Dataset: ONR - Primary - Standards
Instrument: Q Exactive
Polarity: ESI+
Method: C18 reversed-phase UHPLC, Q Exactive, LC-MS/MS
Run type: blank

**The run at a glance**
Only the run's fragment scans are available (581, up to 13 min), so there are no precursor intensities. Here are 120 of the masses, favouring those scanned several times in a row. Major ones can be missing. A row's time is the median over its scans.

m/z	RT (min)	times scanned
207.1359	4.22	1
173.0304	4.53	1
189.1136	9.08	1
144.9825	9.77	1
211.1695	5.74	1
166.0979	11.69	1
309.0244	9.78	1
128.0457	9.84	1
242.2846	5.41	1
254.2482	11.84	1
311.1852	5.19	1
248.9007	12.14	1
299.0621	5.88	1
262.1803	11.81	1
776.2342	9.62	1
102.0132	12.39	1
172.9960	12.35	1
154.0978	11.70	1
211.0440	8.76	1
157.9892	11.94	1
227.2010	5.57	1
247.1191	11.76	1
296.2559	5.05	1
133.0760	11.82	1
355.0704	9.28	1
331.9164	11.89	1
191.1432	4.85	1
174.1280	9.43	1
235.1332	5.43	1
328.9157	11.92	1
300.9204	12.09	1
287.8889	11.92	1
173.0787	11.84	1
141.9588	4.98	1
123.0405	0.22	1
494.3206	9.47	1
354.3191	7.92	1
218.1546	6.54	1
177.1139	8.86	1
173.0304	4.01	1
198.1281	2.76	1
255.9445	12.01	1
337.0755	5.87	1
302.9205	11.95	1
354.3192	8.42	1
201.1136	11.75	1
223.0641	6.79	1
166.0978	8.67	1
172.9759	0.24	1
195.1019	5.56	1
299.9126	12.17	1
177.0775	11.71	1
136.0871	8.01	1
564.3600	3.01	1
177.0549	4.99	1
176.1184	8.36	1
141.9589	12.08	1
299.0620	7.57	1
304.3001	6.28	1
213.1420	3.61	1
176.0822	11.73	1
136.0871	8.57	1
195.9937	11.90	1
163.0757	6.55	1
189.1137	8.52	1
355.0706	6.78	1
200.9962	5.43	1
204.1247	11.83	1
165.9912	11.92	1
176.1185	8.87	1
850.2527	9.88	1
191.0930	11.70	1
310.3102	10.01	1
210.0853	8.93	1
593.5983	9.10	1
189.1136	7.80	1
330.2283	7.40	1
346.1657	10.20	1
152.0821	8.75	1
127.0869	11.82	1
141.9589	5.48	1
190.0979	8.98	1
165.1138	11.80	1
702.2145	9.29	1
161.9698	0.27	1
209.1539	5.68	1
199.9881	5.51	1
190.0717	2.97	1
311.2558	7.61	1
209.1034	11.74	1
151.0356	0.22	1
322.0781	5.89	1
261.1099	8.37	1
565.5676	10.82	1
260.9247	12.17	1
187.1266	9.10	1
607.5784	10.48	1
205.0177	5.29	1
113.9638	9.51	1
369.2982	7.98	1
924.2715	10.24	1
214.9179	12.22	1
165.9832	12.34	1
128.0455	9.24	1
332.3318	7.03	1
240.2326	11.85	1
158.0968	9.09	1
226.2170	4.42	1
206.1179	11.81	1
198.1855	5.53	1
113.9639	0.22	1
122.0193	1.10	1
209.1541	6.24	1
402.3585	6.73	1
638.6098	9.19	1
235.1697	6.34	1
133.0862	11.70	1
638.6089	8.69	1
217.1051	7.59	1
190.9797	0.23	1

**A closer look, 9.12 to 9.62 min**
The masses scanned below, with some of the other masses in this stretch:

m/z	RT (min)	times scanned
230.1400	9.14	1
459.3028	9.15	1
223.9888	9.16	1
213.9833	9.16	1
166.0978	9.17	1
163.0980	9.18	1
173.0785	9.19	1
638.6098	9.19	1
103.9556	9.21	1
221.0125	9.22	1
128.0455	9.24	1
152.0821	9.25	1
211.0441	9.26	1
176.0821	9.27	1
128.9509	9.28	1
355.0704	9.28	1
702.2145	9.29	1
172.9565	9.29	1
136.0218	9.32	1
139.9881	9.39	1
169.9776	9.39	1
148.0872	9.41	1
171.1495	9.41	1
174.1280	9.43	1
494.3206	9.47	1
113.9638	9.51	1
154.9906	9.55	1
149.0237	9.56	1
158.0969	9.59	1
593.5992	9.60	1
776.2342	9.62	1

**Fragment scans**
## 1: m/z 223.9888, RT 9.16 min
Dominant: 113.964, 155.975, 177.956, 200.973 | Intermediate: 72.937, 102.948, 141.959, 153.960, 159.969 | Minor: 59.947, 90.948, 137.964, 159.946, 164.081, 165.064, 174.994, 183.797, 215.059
Likely inorganic or metal-containing ion.

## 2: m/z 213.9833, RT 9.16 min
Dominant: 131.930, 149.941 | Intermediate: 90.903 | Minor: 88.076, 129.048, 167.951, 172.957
Likely inorganic or metal-containing ion.

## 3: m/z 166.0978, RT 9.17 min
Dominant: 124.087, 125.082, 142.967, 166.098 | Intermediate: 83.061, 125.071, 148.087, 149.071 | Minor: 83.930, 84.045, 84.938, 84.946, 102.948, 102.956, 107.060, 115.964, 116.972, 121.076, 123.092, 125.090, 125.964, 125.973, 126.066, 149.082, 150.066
C8H12N3O+; most likely C8H11N3O as [M+H]+. No structure assigned.
Annotated peaks:
- 83.061: C4H7N2+ loss of C4H5NO
- 84.045: C4H6NO+ loss of C4H6N2
- 107.060: C6H7N2+ loss of C2H5NO
- 124.087: C6H10N3+ loss of C2H2O
- 125.071: C6H9N2O+ loss of C2H3N
- 126.066: C5H8N3O+ loss of C3H4
- 148.087: C8H10N3+ loss of H2O
- 149.071: C8H9N2O+ loss of NH3
- 166.098: C8H12N3O+ precursor

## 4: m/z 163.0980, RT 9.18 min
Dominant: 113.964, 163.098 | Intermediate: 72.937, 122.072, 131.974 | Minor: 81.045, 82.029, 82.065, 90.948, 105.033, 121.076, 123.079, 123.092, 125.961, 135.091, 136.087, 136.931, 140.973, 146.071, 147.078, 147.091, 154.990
Tentative composition C8H11N4+. The call may need more than this one scan.

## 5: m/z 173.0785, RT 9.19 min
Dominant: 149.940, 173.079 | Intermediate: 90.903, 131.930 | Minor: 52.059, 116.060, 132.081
Likely inorganic or metal-containing ion.

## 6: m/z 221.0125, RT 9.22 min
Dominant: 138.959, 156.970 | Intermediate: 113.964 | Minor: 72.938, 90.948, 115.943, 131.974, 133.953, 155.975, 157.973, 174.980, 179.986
Likely inorganic or metal-containing ion.

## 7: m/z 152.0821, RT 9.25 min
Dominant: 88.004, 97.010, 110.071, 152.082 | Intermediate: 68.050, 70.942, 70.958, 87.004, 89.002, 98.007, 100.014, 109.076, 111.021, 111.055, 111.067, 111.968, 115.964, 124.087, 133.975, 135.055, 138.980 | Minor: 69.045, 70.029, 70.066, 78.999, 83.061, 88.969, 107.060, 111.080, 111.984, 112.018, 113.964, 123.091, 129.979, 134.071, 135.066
Tentative composition C7H10N3O+.

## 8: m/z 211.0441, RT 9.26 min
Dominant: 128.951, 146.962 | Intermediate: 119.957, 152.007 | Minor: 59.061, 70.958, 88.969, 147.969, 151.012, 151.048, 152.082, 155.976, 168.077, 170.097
Likely inorganic or metal-containing ion.

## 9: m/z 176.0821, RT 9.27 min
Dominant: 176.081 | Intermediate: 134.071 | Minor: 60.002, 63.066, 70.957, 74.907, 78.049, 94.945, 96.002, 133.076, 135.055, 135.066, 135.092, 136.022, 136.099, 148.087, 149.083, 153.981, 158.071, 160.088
The ion is C9H10N3O+.

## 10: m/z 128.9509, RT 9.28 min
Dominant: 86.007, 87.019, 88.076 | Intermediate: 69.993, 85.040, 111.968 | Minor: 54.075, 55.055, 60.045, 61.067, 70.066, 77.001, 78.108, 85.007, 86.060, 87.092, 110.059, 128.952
Unknown.

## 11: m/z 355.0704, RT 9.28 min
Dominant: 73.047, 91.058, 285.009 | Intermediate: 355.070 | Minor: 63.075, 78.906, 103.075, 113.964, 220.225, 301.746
Likely siloxane background ion.

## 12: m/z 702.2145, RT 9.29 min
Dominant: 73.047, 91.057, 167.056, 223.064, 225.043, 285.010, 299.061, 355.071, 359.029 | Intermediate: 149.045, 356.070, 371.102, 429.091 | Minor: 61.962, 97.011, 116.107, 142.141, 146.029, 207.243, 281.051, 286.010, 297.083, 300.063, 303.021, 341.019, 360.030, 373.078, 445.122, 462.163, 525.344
Likely siloxane background ion.

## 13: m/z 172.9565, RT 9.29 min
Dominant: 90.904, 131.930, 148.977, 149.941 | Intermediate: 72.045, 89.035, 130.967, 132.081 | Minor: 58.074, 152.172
Likely inorganic or metal-containing ion.

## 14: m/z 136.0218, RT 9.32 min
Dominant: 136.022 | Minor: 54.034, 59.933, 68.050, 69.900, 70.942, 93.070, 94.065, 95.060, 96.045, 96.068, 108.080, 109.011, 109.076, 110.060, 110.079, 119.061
Tentative composition C7H6NS+.

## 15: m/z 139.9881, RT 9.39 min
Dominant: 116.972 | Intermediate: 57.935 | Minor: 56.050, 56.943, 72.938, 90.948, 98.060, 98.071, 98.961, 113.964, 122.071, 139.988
Likely inorganic or metal-containing ion.

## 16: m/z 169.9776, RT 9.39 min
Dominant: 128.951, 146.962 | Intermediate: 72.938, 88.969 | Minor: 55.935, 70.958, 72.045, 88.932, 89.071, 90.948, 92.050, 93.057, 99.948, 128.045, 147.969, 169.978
Likely inorganic or metal-containing ion.

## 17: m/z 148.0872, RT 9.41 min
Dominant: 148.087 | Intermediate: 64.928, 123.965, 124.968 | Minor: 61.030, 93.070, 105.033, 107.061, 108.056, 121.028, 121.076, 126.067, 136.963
Tentative composition C8H10N3+.

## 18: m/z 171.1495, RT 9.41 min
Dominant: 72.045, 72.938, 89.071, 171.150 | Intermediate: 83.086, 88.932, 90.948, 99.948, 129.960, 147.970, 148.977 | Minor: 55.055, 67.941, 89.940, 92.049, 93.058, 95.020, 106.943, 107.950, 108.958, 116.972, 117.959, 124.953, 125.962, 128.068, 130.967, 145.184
Tentatively 3-Cyclohexyl-1,1-dimethylurea, CN(C)C(=O)NC1CCCCC1 (C9H18N2O, [M+H]+).
Annotated peaks:
- 55.055: C4H7+
- 72.045: C3H6NO+ loss of C6H13N
- 83.086: C6H11+ loss of C3H8N2O
- 89.071: C3H9N2O+ loss of C6H10
- 92.049: C6H6N+
- 171.150: C9H19N2O+ precursor
Possible structures for C9H18N2O [M+H]+ (probability):
- 3-Cyclohexyl-1,1-dimethylurea, CN(C)C(=O)NC1CCCCC1: 57%
- other: 43%

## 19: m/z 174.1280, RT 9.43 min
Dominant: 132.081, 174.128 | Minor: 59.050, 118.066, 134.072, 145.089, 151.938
Tentatively 2,2,4-Trimethyl-1,2-dihydroquinoline, CC1=CC(C)(C)Nc2ccccc21 (C12H15N, [M+H]+).
Annotated peaks:
- 118.066: C8H8N+ loss of C4H8
- 132.081: C9H10N+ loss of C3H6
- 174.128: C12H16N+ precursor
Possible structures for C12H15N [M+H]+ (probability):
- 2,2,4-Trimethyl-1,2-dihydroquinoline, CC1=CC(C)(C)Nc2ccccc21: 61%
- N-(2-ethenyl-6-propan-2-ylphenyl)methanimine, C=Cc1cccc(C(C)C)c1N=C: 3%
- other: 36%

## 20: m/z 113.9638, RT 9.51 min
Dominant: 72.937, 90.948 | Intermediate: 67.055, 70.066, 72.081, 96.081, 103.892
Probably not a sample metabolite as such: iron adduct ion, FeC2H4NO+. This scan alone may not settle the call.

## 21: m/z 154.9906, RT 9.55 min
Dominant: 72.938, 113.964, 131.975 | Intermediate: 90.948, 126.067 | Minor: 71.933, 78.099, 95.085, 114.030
Likely inorganic or metal-containing ion.

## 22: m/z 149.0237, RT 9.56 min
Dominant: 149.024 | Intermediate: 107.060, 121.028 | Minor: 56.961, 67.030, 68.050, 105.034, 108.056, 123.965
Tentative composition C8H5O3+.

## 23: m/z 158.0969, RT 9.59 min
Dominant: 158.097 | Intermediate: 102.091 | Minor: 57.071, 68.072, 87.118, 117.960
Not annotated.

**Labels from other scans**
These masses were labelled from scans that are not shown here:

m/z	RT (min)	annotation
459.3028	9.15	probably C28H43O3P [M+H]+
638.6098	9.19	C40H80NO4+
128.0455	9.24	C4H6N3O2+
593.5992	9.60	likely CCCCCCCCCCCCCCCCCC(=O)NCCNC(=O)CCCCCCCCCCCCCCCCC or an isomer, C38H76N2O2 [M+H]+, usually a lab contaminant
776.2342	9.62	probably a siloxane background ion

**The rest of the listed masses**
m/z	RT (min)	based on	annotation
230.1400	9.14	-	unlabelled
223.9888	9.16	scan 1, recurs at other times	probably an inorganic or metal-containing ion (perhaps background, or a peak's tail)
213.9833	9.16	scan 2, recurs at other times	probably an inorganic or metal-containing ion (perhaps background, or a peak's tail)
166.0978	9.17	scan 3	probably C8H11N3O [M+H]+
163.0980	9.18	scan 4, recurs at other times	tentatively C8H11N4+ (perhaps background, or a peak's tail)
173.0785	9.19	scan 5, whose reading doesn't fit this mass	unlabelled
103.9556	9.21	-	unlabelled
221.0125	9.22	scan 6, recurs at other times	probably an inorganic or metal-containing ion (perhaps background, or a peak's tail)
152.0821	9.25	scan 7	tentatively C7H10N3O+
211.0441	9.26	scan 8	probably an inorganic or metal-containing ion
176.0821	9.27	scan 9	probably C9H10N3O+
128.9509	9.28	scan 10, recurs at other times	unlabelled (perhaps background, or a peak's tail)
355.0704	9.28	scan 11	probably a siloxane background ion
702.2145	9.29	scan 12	probably a siloxane background ion
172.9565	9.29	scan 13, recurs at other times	probably an inorganic or metal-containing ion (perhaps background, or a peak's tail)
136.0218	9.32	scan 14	tentatively C7H6NS+
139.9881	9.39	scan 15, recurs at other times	probably an inorganic or metal-containing ion (perhaps background, or a peak's tail)
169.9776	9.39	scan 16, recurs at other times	probably an inorganic or metal-containing ion (perhaps background, or a peak's tail)
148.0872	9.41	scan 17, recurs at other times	tentatively C8H10N3+ (perhaps background, or a peak's tail)
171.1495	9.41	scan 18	tentatively 3-Cyclohexyl-1,1-dimethylurea, C9H18N2O [M+H]+
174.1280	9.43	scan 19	tentatively 2,2,4-Trimethyl-1,2-dihydroquinoline, C12H15N [M+H]+, usually a lab contaminant
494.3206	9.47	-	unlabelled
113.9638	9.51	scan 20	probably an iron adduct ion
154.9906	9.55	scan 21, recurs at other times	probably an inorganic or metal-containing ion (perhaps background, or a peak's tail)
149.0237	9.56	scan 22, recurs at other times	tentatively C8H5O3+ (perhaps background, or a peak's tail)
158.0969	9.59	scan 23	unlabelled